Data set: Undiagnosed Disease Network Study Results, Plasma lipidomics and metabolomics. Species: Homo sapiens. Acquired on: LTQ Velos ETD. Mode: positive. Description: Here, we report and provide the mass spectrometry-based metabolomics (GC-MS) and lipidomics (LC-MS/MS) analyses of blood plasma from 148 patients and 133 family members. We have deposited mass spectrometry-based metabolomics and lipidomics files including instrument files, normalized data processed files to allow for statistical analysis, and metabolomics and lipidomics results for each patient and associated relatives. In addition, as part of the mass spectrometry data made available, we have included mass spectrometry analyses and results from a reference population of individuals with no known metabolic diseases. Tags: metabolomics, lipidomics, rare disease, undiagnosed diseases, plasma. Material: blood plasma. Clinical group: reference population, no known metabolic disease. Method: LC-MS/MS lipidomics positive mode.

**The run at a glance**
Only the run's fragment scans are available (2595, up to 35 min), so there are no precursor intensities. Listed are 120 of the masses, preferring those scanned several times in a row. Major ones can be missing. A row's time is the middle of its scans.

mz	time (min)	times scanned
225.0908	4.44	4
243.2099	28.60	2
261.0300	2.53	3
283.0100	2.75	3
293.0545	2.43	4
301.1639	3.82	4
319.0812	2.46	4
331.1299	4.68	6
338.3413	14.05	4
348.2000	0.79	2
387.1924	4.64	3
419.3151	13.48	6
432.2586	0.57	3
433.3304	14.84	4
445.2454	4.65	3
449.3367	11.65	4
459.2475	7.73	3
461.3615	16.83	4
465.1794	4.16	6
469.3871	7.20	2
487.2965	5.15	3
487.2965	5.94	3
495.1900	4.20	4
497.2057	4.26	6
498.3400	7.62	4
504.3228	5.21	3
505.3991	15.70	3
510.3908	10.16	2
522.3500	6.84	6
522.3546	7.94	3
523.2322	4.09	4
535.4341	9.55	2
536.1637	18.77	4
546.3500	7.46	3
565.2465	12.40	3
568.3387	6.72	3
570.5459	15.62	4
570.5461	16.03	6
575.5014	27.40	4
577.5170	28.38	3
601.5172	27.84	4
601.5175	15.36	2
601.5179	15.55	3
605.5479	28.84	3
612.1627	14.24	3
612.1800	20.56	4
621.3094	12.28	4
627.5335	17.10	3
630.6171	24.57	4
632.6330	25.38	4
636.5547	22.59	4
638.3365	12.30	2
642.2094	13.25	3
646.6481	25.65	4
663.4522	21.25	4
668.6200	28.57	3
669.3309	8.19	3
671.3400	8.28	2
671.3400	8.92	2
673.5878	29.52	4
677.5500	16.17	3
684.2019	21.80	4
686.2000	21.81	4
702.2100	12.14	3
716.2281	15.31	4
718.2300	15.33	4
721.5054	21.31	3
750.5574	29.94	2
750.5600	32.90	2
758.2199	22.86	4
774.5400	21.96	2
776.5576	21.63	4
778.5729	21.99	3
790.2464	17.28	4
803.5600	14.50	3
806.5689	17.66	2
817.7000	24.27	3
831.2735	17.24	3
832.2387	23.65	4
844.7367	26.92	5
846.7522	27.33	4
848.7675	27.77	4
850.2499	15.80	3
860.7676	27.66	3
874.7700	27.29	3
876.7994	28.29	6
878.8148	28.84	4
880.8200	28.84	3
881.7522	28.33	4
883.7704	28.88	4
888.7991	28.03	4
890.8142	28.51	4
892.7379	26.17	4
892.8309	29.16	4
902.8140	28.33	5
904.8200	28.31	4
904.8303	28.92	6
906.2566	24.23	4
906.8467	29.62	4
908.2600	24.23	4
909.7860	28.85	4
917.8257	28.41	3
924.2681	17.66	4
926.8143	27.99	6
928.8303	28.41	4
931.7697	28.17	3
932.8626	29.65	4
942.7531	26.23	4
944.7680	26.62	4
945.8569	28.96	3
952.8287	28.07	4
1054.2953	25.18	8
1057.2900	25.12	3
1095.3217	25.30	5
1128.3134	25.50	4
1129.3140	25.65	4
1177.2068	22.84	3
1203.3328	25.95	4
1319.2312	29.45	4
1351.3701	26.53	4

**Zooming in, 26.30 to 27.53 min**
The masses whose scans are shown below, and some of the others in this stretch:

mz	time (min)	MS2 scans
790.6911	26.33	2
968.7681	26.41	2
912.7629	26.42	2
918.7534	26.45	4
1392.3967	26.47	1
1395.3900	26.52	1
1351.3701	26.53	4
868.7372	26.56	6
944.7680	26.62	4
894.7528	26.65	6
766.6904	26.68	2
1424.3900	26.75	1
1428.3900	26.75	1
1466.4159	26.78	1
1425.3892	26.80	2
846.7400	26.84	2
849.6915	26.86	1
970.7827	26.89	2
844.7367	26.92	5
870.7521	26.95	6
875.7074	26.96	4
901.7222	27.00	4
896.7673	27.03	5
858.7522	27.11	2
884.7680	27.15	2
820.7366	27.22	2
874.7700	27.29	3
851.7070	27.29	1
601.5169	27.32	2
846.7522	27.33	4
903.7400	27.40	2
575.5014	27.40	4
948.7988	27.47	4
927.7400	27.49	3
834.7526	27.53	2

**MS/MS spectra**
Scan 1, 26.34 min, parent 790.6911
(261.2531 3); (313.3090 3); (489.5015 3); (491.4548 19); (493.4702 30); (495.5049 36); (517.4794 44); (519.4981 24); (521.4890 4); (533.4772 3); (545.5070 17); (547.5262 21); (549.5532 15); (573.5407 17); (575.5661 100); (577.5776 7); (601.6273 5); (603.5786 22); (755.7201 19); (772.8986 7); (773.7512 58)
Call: Ion formula probably C49H92NO6+. A better scan would help confirm this.

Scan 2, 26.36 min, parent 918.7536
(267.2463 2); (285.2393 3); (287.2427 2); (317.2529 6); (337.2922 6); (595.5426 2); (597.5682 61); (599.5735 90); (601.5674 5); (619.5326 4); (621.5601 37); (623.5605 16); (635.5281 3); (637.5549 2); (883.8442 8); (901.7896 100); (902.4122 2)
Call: Ion formula probably C59H100NO6+. Likely class: Glycerolipids.
Assigned peaks: 623.5605: C39H75O5+; 621.5601: C43H73O2+; 601.5674: C44H73+; 599.5735: C41H75O2+

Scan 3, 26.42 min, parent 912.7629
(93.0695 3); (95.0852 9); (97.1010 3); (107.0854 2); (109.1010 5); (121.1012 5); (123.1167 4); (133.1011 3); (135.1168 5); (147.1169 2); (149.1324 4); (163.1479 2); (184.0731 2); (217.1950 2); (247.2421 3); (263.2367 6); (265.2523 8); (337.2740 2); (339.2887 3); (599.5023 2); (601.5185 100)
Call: Ion formula probably C57H102NO7+.
Assigned peaks: 601.5185: C39H69O4+; 265.2523: C18H33O+; 263.2367: C18H31O+; 135.1168: C10H15+; 121.1012: C9H13+; 109.1010: C8H13+; 95.0852: C7H11+

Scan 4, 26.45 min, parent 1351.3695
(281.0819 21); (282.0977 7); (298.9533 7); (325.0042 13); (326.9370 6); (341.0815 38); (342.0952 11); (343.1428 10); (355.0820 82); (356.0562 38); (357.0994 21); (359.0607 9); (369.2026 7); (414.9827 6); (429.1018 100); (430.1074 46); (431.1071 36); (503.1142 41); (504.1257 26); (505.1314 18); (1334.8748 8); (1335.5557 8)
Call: Likely siloxane background ion. A better scan would help confirm this.

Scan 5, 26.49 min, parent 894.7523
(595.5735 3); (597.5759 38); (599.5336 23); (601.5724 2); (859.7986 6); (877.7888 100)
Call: Ion formula probably C57H100NO6+. A better scan would help confirm this. Much of the strong signal is not assigned to this ion.

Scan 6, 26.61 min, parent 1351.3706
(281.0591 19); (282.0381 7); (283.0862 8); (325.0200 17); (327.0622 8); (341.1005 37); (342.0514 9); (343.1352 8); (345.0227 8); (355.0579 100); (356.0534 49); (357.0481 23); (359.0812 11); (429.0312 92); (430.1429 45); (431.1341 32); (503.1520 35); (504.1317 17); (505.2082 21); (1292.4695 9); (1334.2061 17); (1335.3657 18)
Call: Likely siloxane background ion. A better scan would help confirm this.

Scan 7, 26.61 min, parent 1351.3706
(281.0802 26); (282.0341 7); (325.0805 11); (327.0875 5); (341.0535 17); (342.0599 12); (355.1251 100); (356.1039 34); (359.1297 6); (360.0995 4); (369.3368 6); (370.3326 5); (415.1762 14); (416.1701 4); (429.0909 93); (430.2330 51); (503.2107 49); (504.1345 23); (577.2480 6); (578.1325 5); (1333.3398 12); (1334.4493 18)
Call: Likely siloxane background ion. A better scan would help confirm this.

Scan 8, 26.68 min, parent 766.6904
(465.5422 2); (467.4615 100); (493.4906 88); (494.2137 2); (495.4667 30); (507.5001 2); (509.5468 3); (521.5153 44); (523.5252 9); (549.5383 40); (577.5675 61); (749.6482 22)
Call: Ion formula probably C47H92NO6+. A better scan would help confirm this. Much of the strong signal is not assigned to this ion.

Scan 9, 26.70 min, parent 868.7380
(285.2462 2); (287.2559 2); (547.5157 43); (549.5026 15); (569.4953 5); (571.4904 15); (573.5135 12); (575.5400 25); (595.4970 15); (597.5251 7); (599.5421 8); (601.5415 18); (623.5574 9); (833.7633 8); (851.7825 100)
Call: Ion formula probably C55H98NO6+.

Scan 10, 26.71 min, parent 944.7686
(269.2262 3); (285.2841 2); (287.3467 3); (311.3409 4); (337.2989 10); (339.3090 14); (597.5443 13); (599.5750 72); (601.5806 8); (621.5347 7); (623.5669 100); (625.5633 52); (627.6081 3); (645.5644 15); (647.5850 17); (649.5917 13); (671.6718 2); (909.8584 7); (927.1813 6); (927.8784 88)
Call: Ion formula probably C61H102NO6+.

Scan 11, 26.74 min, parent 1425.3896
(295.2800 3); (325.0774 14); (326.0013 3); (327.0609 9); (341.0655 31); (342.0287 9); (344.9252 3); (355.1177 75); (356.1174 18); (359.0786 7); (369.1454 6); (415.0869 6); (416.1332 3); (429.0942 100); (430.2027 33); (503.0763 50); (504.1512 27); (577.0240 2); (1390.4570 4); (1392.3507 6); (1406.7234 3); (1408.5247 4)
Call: Likely siloxane background ion. A better scan would help confirm this.

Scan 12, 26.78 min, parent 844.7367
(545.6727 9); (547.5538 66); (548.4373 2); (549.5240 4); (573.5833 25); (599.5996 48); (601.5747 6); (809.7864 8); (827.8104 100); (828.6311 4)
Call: Ion formula probably C53H98NO6+.

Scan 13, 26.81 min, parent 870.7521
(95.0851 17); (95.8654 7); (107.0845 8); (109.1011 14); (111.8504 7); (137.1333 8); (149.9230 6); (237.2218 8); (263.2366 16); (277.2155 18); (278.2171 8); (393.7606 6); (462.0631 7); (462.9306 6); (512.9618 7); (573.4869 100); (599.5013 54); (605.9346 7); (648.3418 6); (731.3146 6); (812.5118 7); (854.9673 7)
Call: triacylglycerol; TG 52:5; C55H96O6; [M+NH4]+. Sum composition; the individual chains are not resolved.
Assigned peaks: 599.5013: C39H67O4+; 573.4869: C37H65O4+; 277.2155: C18H29O2+; 263.2366: C18H31O+; 237.2218: C16H29O+; 109.1011: C8H13+; 107.0845: C8H11+; 95.0851: C7H11+

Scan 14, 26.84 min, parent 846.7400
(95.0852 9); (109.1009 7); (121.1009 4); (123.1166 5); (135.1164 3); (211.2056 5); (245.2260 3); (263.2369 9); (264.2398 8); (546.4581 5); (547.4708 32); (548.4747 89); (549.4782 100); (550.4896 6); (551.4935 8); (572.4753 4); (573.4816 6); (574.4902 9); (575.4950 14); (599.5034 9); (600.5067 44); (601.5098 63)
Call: Ion formula probably C53H98NO6+. What was isolated is the M+2 isotope of that ion.

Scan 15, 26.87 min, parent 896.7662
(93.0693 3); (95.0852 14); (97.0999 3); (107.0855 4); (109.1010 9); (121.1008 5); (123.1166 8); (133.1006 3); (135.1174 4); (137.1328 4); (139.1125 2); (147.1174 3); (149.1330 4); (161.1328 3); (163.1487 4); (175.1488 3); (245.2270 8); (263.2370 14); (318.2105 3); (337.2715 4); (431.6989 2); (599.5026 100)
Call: triacylglycerol; TG 54:6; C57H98O6; [M+NH4]+.
Assigned peaks: 599.5026: C39H67O4+; 263.2370: C18H31O+; 245.2270: C18H29+; 123.1166: C9H15+; 121.1008: C9H13+; 109.1010: C8H13+; 107.0855: C8H11+; 95.0852: C7H11+

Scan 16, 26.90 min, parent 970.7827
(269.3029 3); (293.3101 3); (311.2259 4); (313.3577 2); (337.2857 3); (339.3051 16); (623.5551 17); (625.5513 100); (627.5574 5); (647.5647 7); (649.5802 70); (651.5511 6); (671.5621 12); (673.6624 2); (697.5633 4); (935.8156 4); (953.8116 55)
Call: Ion formula probably C63H104NO6+.

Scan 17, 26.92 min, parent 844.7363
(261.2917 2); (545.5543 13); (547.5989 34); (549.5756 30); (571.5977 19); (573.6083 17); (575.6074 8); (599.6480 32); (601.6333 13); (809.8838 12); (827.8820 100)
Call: Ion formula probably C53H98NO6+. Much of the strong signal is not assigned to this ion.

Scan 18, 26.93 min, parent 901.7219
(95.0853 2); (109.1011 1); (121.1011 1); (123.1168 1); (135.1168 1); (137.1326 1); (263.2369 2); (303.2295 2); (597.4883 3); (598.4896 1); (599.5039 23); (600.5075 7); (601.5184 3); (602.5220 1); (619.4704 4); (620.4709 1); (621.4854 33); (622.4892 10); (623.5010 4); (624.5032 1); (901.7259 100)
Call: Elutes with scan 15, and the two masses fit one molecule, C57H98O6, as [M+NH4]+ there and [M+Na]+ here. The ion is then C57H98NaO6+.
Assigned peaks: 901.7259: C57H98NaO6+ (precursor); 599.5039: C39H67O4+; 597.4883: C39H65O4+; 303.2295: C18H32NaO2+; 263.2369: C18H31O+; 109.1011: C8H13+; 95.0853: C7H11+

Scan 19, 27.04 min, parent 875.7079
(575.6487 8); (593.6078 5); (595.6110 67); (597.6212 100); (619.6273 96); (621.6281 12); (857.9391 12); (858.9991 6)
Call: This mass peaks at the same time as that of scan 13, and together they fit one molecule, C55H96O6, as [M+NH4]+ there and [M+Na]+ here. That would make the ion C55H96NaO6+.

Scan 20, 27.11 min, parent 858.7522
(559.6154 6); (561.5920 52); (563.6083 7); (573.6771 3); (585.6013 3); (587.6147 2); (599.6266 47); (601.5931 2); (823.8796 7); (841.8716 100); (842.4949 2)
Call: The ion is C54H100NO6+. A better scan would help confirm this. Much of the strong signal is not assigned to this ion.

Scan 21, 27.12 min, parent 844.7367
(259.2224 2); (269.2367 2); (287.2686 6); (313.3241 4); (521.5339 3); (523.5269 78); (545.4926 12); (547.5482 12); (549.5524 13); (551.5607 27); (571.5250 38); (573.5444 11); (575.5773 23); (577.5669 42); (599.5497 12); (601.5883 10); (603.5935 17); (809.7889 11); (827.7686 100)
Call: Ion formula probably C53H98NO6+.

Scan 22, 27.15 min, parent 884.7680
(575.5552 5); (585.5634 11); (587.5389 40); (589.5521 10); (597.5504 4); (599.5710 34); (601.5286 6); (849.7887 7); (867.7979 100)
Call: Ion formula probably C56H102NO6+. A better scan would help confirm this. Much of the strong signal is not assigned to this ion.

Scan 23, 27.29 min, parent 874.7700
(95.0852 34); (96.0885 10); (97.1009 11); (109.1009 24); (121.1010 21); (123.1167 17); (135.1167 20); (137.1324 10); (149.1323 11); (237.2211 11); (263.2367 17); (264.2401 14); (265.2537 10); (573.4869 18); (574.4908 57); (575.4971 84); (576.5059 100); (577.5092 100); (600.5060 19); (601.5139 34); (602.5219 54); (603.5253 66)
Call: Small ions: 149.1323 C11H17+, 137.1324 C10H17+, 135.1167 C10H15+, 123.1167 C9H15+, 121.1010 C9H13+, 109.1009 C8H13+, 97.1009 C7H13+, 95.0852 C7H11+.

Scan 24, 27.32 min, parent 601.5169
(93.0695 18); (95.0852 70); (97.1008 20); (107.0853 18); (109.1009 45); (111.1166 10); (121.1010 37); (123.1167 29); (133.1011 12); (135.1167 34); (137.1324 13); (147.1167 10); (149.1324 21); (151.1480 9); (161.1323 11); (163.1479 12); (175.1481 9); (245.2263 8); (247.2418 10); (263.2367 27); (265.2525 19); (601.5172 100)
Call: Likely formula C39H70O5 ([M+H-H2O]+, ion C39H69O4+).
Assigned peaks: 601.5172: C39H69O4+ (precursor); 265.2525: C18H33O+; 263.2367: C18H31O+; 247.2418: C18H31+; 245.2263: C18H29+; 175.1481: C13H19+; 163.1479: C12H19+; 161.1323: C12H17+; 151.1480: C11H19+; 149.1324: C11H17+; 147.1167: C11H15+; 137.1324: C10H17+; 135.1167: C10H15+; 133.1011: C10H13+; 123.1167: C9H15+; 121.1010: C9H13+; 111.1166: C8H15+; 109.1009: C8H13+; 107.0853: C8H11+; 97.1008: C7H13+; 95.0852: C7H11+; 93.0695: C7H9+

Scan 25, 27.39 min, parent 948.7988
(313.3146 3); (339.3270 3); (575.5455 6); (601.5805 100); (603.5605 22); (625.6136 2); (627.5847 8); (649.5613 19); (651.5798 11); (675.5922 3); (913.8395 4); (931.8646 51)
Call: Ion formula probably C61H106NO6+.
Assigned peaks: 649.5613: C40H75NO5+•; 627.5847: C46H75+; 601.5805: C40H75NO2+•

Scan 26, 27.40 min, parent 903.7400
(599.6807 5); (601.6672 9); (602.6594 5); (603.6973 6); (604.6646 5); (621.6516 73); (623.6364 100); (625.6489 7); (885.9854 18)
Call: The ion is C57H100NaO6+. A better scan would help confirm this.

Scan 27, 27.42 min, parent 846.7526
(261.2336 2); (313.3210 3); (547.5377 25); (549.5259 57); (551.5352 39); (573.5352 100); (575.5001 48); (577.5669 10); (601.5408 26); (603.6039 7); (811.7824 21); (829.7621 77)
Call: The ion is C53H100NO6+.

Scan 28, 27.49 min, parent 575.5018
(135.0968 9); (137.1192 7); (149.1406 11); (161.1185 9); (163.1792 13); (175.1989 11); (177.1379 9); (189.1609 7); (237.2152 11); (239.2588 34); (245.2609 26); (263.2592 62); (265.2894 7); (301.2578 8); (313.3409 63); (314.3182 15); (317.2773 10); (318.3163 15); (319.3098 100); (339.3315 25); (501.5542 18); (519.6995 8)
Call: The ion is C37H67O4+. A better scan would help confirm this.

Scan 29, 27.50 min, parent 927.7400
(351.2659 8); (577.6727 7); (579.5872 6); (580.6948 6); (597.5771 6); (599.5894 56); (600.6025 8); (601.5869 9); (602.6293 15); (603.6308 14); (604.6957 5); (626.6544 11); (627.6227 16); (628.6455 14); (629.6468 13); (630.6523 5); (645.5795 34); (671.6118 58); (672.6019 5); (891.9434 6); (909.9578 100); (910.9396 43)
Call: The ion is C59H100NaO6+. A better scan would help confirm this.

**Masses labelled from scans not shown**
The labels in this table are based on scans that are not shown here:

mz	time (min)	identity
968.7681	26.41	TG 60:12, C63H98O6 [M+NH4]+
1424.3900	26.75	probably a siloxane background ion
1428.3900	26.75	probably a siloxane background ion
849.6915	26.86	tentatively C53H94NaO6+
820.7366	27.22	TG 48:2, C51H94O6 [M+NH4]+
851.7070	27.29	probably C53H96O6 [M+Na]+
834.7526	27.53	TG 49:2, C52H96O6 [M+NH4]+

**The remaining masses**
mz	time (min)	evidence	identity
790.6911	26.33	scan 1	tentatively C49H92NO6+
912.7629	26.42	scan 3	tentatively C57H102NO7+
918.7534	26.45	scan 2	tentatively C59H100NO6+
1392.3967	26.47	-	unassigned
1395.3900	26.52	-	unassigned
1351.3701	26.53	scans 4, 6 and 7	probably a siloxane background ion
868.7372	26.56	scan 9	tentatively C55H98NO6+
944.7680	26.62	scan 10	tentatively C61H102NO6+
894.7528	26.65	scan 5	tentatively C57H100NO6+ (the spectrum may be mixed)
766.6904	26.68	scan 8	tentatively C47H92NO6+ (the spectrum may be mixed)
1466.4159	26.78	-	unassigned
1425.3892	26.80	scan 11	probably a siloxane background ion
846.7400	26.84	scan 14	perhaps an isotope peak of C53H98NO6+
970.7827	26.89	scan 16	tentatively C63H104NO6+
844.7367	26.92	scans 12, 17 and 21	tentatively C53H98NO6+
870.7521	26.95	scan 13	TG 52:5, C55H96O6 [M+NH4]+
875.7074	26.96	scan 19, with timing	probably [M+Na]+ of the molecule that gives 870.7521 (TG 52:5)
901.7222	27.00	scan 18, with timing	probably [M+Na]+ of the molecule that gives 896.7673 (TG 54:6)
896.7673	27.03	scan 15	TG 54:6, C57H98O6 [M+NH4]+
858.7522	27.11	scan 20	probably C54H100NO6+ (the spectrum may be mixed)
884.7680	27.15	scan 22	tentatively C56H102NO6+ (the spectrum may be mixed)
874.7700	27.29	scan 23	unassigned
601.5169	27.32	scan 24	probably C39H70O5 [M+H-H2O]+
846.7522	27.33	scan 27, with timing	probably [M+NH4]+ of the molecule that gives 851.7070 (C53H96O6)
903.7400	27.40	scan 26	probably C57H100NaO6+
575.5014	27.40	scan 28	probably C37H67O4+
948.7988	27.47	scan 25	tentatively C61H106NO6+
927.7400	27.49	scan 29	probably C59H100NaO6+

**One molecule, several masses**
- At 26.95 min, 2 masses probably come from one molecule, TG 52:5 (C55H96O6): 870.7521 [M+NH4]+ and 875.7074 [M+Na]+.
- At 27.03 min, 2 masses probably come from one molecule, TG 54:6 (C57H98O6): 896.7673 [M+NH4]+ and 901.7222 [M+Na]+.
- At 27.29 min, 2 masses probably come from one molecule, C53H96O6: 851.7070 [M+Na]+ and 846.7522 [M+NH4]+.